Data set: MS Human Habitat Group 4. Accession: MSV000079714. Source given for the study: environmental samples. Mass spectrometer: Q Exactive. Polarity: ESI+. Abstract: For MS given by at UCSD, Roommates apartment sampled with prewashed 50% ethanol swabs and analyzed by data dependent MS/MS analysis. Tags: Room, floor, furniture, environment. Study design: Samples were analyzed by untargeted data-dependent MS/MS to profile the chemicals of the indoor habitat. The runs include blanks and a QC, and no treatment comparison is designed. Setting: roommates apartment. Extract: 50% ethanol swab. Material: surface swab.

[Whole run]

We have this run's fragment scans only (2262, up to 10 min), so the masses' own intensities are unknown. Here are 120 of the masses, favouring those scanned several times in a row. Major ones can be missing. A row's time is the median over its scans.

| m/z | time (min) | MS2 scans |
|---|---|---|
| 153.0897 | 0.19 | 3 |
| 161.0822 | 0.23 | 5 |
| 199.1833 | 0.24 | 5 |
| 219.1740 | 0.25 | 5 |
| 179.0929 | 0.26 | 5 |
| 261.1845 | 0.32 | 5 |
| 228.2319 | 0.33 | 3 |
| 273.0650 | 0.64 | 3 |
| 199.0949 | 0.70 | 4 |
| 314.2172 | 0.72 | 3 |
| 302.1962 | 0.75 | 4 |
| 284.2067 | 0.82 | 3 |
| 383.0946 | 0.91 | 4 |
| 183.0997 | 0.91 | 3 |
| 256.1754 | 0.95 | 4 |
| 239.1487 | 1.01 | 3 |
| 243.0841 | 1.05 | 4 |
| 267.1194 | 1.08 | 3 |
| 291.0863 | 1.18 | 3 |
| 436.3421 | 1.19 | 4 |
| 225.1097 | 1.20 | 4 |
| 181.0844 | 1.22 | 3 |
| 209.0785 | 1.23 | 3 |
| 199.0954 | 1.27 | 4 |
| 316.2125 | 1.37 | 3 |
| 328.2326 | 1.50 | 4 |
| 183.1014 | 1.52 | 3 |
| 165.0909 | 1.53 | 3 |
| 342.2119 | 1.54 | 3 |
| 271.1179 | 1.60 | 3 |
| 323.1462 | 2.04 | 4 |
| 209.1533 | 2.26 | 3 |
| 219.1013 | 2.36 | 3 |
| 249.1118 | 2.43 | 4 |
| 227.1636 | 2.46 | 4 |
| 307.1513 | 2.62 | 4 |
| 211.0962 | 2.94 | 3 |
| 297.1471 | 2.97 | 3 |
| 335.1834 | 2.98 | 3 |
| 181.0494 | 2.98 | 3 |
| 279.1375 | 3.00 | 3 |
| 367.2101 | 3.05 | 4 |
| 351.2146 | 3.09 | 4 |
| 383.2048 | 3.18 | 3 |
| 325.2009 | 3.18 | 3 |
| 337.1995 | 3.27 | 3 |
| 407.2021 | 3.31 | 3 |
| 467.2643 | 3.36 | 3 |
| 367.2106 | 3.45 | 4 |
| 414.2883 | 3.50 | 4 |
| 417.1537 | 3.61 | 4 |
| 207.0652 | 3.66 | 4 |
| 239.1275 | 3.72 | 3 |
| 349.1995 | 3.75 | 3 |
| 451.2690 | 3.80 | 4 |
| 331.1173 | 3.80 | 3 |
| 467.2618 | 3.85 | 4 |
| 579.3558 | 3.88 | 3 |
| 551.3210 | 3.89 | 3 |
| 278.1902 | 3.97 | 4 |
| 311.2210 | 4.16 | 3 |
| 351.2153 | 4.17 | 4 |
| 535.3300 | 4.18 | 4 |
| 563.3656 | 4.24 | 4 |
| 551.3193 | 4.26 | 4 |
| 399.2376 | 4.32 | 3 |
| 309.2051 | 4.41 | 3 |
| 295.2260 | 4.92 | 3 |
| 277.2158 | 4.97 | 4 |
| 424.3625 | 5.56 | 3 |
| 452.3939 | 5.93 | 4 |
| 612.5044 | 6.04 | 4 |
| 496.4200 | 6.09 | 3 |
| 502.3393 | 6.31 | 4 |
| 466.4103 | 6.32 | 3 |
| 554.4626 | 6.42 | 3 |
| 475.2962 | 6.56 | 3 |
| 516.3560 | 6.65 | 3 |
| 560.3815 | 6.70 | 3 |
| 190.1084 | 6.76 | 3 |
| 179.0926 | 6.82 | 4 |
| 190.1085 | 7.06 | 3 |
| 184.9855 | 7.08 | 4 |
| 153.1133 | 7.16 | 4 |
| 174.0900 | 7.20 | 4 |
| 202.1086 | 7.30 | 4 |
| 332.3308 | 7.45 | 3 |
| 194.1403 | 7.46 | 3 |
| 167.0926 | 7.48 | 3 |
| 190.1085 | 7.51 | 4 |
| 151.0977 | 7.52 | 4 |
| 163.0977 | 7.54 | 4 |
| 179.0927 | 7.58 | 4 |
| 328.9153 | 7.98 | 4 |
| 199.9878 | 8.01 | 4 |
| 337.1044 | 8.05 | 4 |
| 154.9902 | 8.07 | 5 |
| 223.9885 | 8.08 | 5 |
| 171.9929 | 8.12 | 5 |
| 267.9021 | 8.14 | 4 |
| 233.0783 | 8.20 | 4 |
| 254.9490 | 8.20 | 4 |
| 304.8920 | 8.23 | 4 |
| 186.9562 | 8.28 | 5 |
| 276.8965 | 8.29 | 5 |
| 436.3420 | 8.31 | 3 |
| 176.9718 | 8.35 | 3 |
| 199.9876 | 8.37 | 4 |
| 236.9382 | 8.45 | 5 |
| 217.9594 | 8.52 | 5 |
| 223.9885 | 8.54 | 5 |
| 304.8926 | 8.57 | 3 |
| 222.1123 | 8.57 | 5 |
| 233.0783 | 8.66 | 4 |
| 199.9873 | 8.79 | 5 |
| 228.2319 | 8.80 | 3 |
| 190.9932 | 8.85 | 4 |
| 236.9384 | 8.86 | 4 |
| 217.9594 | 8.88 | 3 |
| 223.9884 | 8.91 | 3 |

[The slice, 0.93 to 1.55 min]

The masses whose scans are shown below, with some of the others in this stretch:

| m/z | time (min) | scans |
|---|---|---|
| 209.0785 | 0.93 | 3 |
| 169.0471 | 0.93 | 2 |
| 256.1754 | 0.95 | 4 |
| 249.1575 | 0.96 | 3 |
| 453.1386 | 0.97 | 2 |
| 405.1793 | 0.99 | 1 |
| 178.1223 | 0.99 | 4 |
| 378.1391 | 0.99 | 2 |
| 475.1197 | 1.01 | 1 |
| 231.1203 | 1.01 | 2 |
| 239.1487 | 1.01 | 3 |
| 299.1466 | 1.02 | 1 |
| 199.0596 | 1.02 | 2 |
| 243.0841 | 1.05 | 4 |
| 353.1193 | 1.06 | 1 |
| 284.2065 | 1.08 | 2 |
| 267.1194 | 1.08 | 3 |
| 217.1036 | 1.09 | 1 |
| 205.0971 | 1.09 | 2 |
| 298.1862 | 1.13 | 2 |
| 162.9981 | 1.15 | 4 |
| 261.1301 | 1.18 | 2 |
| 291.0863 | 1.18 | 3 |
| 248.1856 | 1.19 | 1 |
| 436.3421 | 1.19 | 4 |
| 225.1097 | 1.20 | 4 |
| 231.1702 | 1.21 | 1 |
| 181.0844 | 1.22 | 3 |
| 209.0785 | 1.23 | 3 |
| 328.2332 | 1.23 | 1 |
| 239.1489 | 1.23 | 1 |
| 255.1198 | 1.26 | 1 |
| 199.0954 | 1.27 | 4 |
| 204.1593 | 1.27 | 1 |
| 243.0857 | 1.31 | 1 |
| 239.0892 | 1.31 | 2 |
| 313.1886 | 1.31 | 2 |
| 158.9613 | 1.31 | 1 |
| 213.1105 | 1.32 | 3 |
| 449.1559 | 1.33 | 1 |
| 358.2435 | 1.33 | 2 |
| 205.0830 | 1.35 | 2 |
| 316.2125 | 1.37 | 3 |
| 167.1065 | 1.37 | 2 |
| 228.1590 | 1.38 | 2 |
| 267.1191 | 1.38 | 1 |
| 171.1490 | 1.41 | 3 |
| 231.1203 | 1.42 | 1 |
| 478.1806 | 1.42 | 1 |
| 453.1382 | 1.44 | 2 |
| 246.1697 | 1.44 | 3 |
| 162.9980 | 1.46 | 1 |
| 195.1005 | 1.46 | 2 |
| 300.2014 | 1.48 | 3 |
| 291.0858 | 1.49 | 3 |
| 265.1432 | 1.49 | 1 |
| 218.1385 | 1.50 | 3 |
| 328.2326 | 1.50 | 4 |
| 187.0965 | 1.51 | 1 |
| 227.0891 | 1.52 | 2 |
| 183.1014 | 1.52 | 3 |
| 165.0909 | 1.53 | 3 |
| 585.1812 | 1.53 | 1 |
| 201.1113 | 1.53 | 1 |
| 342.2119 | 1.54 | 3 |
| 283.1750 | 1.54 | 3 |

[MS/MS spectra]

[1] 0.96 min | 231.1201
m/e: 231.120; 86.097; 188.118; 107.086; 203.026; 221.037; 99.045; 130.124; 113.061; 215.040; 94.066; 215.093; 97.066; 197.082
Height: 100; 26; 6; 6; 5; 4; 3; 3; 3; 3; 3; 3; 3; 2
Low-mass fragments fit 107.086 C8H11+, 86.097 C5H12N+. Formula: undetermined. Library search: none.

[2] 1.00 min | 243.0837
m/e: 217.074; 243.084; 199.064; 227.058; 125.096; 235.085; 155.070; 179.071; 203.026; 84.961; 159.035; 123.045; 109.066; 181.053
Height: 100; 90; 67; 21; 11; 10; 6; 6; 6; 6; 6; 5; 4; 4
Ion formula C9H16NaO6+; adduct and structure open. This ion alone may not settle the call. Much of the strong signal is not assigned to this ion.

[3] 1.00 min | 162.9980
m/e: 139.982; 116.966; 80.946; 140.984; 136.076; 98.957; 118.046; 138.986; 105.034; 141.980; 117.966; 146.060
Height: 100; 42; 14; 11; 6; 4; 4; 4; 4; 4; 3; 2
Likely inorganic or metal-containing ion. Estimated probability 0.80.

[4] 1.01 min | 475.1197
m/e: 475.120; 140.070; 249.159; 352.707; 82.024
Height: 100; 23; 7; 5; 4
Ion formula C21H24NaO11+; adduct and structure open. This ion alone may not settle the call.

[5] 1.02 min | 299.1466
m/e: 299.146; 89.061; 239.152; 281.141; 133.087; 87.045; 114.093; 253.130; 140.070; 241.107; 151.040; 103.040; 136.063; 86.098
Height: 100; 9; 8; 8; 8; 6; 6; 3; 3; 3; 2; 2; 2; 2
Formula: undetermined. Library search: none.

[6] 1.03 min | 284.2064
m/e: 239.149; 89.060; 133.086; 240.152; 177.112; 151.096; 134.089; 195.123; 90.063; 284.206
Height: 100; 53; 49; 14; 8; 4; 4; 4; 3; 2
Tentatively 3,6,9,12,15-Pentaoxaheptadecan-1-ol, CCOCCOCCOCCOCCOCCO (C12H26O6, [M+NH4]+). Estimated probability 0.55.
Assigned peaks:
- 89.060 = C4H9O2+
- 151.096 = C6H15O4+ (C6H15NO2 lost)
- 239.149 = C10H23O6+ (C2H7N lost)
- 284.206 = precursor
Candidates for C12H26O6 [M+NH4]+, with the chance of each:
- 3,6,9,12,15-Pentaoxaheptadecan-1-ol, CCOCCOCCOCCOCCOCCO 55%
- something else 45%

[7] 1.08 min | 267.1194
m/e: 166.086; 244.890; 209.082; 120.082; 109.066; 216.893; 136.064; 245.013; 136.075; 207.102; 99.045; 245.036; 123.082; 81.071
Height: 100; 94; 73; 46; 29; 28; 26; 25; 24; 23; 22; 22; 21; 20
Formula: undetermined. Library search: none.

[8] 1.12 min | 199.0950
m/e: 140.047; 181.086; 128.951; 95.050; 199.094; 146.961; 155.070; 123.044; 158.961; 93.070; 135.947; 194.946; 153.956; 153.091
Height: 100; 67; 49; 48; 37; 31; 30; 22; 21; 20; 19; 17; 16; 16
Ion C10H15O4+, likely [M+H]+ of C10H14O4; structure open. Estimated probability 0.88.
Assigned peaks:
- 93.070 = C7H9+ (C3H6O4 lost)
- 95.050 = C6H7O+ (C4H8O3 lost)
- 123.044 = C7H7O2+ (C3H8O2 lost)
- 140.047 = C7H8O3+•
- 153.091 = C9H13O2+ (CH2O2 lost)
- 155.070 = C8H11O3+ (C2H4O lost)
- 181.086 = C10H13O3+ (H2O lost)

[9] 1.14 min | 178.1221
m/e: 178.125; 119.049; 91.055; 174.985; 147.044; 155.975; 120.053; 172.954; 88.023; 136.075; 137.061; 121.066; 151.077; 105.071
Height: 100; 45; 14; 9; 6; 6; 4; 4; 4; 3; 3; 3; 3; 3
Precursor loses C3H9N to 119.049. Low-mass fragments fit 91.055 C7H7+. Candidate ion formulas, none certain: C11H16NO+ 0.24. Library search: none.

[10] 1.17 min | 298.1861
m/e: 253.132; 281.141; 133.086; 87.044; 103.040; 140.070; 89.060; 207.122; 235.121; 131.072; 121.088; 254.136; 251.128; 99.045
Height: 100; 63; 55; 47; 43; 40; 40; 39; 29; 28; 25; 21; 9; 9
Ion formula C12H28NO7+; adduct and structure open. A better scan would help confirm this.

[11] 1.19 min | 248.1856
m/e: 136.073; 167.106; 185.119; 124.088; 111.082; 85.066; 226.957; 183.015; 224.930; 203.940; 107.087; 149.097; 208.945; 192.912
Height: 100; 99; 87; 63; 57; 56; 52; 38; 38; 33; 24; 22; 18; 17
Best ion formula, uncertain: C12H26NO4+.

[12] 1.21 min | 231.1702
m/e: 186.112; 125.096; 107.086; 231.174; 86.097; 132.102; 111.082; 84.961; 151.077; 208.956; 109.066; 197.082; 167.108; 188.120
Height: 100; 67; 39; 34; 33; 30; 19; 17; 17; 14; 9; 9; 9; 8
Ion C11H23N2O3+, likely [M+H]+ of C11H22N2O3; structure open. Estimated probability 0.88. Likely class: Carboxylic acids and derivatives. A better scan would help confirm this.
Assigned peaks:
- 86.097 = C5H12N+ (C6H11NO3 lost)
- 107.086 = C8H11+
- 125.096 = C8H13O+ (C3H10N2O2 lost)
- 132.102 = C6H14NO2+ (C5H9NO lost)
- 186.112 = C9H16NO3+ (C2H7N lost)

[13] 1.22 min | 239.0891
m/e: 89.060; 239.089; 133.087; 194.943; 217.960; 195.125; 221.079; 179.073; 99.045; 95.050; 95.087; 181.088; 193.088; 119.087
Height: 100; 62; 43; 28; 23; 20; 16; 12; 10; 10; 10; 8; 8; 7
Ion formula C10H16NaO5+; adduct and structure open. A better scan would help confirm this.

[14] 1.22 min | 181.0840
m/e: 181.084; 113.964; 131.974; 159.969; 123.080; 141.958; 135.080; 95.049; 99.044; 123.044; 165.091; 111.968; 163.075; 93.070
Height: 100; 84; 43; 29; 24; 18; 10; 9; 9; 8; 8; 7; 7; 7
Low-mass fragments fit 135.080 C9H11O+, 123.080 C8H11O+, 123.044 C7H7O2+, 99.044 C5H7O2+. Formula: undetermined. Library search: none.

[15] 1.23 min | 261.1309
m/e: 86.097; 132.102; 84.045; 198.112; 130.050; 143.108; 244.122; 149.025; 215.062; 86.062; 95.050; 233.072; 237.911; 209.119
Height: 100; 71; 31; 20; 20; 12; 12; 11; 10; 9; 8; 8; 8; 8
Low-mass fragments fit 132.102 C6H14NO2+, 86.097 C5H12N+, 84.045 C4H6NO+. Formula: undetermined. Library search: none.

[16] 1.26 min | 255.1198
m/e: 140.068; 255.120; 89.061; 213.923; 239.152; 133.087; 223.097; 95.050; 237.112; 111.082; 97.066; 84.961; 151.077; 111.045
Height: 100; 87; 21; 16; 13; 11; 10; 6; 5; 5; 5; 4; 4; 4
Best ion formula, uncertain: C11H20NaO5+. This spectrum alone may not be enough to confirm it. Much of the strong signal is not assigned to this ion.

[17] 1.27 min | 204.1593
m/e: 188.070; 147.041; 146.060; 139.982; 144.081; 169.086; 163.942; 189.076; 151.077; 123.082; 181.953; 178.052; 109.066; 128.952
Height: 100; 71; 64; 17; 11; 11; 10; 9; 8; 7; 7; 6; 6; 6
Ion formula C10H22NO3+; adduct and structure open. A better scan would help confirm this. Much of the strong signal is not assigned to this ion.

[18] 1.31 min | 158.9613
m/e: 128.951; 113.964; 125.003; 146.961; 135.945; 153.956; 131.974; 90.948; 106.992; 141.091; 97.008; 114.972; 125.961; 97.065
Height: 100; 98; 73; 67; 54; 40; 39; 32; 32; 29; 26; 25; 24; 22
Likely inorganic or metal-containing ion. Estimated probability 0.80.

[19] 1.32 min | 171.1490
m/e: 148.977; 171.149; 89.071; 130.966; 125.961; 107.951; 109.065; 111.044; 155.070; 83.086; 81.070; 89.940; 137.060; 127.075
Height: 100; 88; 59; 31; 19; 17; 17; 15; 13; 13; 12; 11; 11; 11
Best ion formula, uncertain: C9H19N2O+. Much of the strong signal is not assigned to this ion.

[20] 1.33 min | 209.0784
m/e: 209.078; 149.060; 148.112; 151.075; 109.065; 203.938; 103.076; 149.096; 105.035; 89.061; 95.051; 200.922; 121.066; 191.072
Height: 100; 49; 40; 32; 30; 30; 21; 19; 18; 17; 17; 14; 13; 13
Best ion formula, uncertain: C9H14NaO4+. A better scan would help confirm this.

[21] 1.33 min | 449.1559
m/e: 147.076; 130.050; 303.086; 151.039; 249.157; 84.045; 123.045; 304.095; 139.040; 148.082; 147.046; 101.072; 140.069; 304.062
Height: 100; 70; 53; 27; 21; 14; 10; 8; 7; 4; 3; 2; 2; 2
Ion C21H25N2O9+, likely [M+H]+ of C21H24N2O9; structure open. Estimated probability 0.87.
Assigned peaks:
- 84.045 = C4H6NO+
- 130.050 = C5H8NO3+
- 147.076 = C5H11N2O3+
- 151.039 = C8H7O3+
- 303.086 = C16H15O6+ (C5H10N2O3 lost)
Candidates for C21H24N2O9 [M+H]+, with the chance of each:
- NC(=O)CCC(NCc1c(O)cc(O)c2c1OC(c1ccc(O)c(O)c1)C(O)C2)C(=O)O (in silico) 15%
- something else 85%

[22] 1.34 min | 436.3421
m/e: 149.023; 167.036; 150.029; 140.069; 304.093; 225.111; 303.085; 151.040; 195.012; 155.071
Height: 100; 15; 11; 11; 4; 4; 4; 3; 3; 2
Best ion formula, uncertain: C26H46NO4+. A better scan would help confirm this. Estimated probability 0.70.
Assigned peaks:
- 149.023 = C8H5O3+

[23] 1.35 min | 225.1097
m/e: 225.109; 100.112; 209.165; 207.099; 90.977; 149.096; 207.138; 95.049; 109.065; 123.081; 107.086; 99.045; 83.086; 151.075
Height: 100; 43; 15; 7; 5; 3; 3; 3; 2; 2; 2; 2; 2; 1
Best ion formula, uncertain: C10H18NaO4+.

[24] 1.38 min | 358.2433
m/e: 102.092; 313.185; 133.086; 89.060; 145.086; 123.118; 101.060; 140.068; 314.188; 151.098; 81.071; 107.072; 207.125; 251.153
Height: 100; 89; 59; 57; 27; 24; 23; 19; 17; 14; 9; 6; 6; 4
Best ion formula, uncertain: C15H36NO8+. A better scan would help confirm this. Estimated probability 0.83.
Assigned peaks:
- 81.071 = C6H9+
- 89.060 = C4H9O2+
- 101.060 = C5H9O2+
- 145.086 = C7H13O3+
- 151.098 = C9H13NO+•
- 313.185 = C13H29O8+ (C2H7N lost)

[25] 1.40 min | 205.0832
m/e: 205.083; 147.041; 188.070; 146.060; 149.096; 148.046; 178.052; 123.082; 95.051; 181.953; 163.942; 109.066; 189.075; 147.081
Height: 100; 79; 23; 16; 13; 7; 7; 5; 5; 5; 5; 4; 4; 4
Ion C10H14NaO3+, likely [M+Na]+ of C10H14O3; structure open. This ion alone may not settle the call. Estimated probability 0.79.
Assigned peaks:
- 147.041 = C7H8NaO2+ (C3H6O lost)
- 147.081 = C10H11O+
- 205.083 = precursor

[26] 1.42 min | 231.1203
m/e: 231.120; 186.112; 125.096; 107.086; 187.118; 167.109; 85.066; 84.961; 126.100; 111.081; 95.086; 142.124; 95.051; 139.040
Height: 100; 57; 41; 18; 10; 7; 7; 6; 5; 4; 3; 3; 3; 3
Ion formula C9H20NaO5+; adduct and structure open. This ion alone may not settle the call.

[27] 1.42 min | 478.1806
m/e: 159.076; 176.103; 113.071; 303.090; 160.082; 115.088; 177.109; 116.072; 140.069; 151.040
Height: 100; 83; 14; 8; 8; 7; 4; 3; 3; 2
Low-mass fragments fit 159.076 C6H11N2O3+, 113.071 C5H9N2O+. Formula: undetermined. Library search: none.

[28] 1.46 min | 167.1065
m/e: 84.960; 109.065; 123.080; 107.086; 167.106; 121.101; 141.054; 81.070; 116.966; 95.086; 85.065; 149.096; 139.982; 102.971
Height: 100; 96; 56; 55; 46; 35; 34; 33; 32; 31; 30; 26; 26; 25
Ion C10H15O2+, likely [M+H]+ of C10H14O2; structure open. Estimated probability 0.90.
Assigned peaks:
- 81.070 = C6H9+ (C4H6O2 lost)
- 85.065 = C5H9O+ (C5H6O lost)
- 95.086 = C7H11+ (C3H4O2 lost)
- 107.086 = C8H11+ (C2H4O2 lost)
- 109.065 = C7H9O+ (C3H6O lost)
- 121.101 = C9H13+ (CH2O2 lost)
- 123.080 = C8H11O+ (C2H4O lost)
- 149.096 = C10H13O+ (H2O lost)
- 167.106 = precursor

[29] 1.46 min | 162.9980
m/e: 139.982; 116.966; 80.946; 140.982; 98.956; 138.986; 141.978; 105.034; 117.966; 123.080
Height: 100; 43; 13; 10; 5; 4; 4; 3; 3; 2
Likely inorganic or metal-containing ion. Estimated probability 0.80.

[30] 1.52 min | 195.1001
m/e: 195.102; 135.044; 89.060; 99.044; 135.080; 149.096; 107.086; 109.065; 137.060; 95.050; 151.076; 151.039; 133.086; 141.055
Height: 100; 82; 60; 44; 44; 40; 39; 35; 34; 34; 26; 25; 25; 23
Ion formula C11H15O3+; adduct and structure open. Estimated probability 0.91.
Assigned peaks:
- 95.050 = C6H7O+ (C5H8O2 lost)
- 99.044 = C5H7O2+ (C6H8O lost)
- 107.086 = C8H11+ (C3H4O3 lost)
- 109.065 = C7H9O+ (C4H6O2 lost)
- 135.044 = C8H7O2+ (C3H8O lost)
- 135.080 = C9H11O+ (C2H4O2 lost)
- 137.060 = C8H9O2+ (C3H6O lost)
- 141.055 = C7H9O3+ (C4H6 lost)
- 149.096 = C10H13O+ (CH2O2 lost)
- 151.039 = C8H7O3+ (C3H8 lost)
- 151.076 = C9H11O2+ (C2H4O lost)
- 195.102 = precursor

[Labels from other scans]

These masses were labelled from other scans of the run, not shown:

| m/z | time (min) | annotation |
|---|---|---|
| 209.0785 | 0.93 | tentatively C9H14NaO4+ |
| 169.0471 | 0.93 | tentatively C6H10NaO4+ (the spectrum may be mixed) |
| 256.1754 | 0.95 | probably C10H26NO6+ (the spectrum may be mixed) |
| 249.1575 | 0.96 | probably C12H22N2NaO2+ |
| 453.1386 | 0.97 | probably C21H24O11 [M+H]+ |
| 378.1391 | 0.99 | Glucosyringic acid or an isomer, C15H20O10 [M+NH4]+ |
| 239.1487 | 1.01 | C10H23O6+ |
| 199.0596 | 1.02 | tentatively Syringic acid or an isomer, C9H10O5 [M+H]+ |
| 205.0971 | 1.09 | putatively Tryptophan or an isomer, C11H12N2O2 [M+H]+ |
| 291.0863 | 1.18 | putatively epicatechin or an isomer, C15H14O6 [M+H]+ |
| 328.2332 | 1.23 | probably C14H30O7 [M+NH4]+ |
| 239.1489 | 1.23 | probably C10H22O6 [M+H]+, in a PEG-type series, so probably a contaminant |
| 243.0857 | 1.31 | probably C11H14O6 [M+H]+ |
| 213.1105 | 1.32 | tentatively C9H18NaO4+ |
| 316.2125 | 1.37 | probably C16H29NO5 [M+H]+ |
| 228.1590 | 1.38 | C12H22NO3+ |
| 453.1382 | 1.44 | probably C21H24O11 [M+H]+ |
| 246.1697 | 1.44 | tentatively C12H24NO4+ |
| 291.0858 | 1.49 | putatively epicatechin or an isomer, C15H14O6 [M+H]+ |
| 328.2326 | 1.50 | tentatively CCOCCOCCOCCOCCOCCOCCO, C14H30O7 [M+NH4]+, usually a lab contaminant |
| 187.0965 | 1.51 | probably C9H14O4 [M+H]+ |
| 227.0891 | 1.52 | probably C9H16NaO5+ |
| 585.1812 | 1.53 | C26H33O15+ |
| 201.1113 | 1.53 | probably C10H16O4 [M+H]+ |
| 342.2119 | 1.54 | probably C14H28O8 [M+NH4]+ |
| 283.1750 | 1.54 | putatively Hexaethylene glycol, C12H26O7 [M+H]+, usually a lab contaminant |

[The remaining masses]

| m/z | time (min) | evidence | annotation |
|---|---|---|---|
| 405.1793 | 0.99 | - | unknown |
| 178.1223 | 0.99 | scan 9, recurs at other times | unknown (perhaps background, or a peak's tail) |
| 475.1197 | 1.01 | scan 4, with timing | probably [M+Na]+ of the molecule that gives 453.1386 (C21H24O11) |
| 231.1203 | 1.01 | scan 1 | unknown |
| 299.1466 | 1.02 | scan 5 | unknown |
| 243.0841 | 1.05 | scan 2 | probably C9H16NaO6+ (the spectrum may be mixed) |
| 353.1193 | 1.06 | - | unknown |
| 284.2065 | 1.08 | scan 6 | tentatively 3,6,9,12,15-Pentaoxaheptadecan-1-ol, C12H26O6 [M+NH4]+, usually a lab contaminant |
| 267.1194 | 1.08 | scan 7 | unknown |
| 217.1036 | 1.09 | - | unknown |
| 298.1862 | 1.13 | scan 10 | probably C12H28NO7+ |
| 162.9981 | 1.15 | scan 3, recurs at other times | probably an inorganic or metal-containing ion (perhaps background, or a peak's tail) |
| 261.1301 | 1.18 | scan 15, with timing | probably [M+Na]+ of the molecule that gives 239.1489 (C10H22O6), in a PEG-type series, so probably a contaminant |
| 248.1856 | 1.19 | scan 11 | tentatively C12H26NO4+ |
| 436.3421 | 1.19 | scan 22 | tentatively C26H46NO4+ |
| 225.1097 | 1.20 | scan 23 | tentatively C10H18NaO4+ |
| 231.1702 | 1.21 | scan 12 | probably C11H22N2O3 [M+H]+ |
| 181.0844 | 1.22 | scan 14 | unknown |
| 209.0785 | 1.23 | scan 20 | tentatively C9H14NaO4+ |
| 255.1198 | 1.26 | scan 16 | tentatively C11H20NaO5+ (the spectrum may be mixed) |
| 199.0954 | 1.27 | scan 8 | probably C10H14O4 [M+H]+ |
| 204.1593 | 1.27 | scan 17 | probably C10H22NO3+ (the spectrum may be mixed) |
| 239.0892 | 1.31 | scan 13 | probably C10H16NaO5+ |
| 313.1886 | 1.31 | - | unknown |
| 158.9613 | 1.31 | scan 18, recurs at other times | probably an inorganic or metal-containing ion (perhaps background, or a peak's tail) |
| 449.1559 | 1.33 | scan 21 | probably C21H24N2O9 [M+H]+ |
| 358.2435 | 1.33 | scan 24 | tentatively C15H36NO8+ |
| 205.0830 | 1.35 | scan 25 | probably C10H14O3 [M+Na]+ |
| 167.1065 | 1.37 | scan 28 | probably C10H14O2 [M+H]+ |
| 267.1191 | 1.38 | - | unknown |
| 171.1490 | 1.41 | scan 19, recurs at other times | tentatively C9H19N2O+ (the spectrum may be mixed) (perhaps background, or a peak's tail) |
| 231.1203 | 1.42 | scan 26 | probably C9H20NaO5+ |
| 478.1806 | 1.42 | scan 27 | unknown |
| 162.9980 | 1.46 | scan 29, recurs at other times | probably an inorganic or metal-containing ion (perhaps background, or a peak's tail) |
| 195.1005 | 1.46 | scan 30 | C11H15O3+ |
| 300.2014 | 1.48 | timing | probably [M+NH4]+ of the molecule that gives 283.1750 (putatively Hexaethylene glycol), usually a lab contaminant |
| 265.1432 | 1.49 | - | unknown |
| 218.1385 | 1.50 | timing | probably [M+NH4]+ of the molecule that gives 201.1113 (C10H16O4) |
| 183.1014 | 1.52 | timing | probably [M+H-H2O]+ of the molecule that gives 201.1113 (C10H16O4) |
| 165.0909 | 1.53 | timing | probably [M+H-2H2O]+ of the molecule that gives 201.1113 (C10H16O4) |

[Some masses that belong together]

- At 0.97 min, 2 masses probably come from one molecule, C21H24O11: 453.1386 [M+H]+ and 475.1197 [M+Na]+.
- At 1.23 min, 2 masses probably come from one molecule, C10H22O6, in a PEG-type series, so probably a contaminant: 239.1489 [M+H]+ and 261.1301 [M+Na]+.
- At 1.53 min, 4 masses probably come from one molecule, C10H16O4: 201.1113 [M+H]+, 218.1385 [M+NH4]+, 183.1014 [M+H-H2O]+ and 165.0909 [M+H-2H2O]+.
- At 1.54 min, 2 masses probably come from one molecule, putatively Hexaethylene glycol (C12H26O7), usually a lab contaminant: 283.1750 [M+H]+ and 300.2014 [M+NH4]+.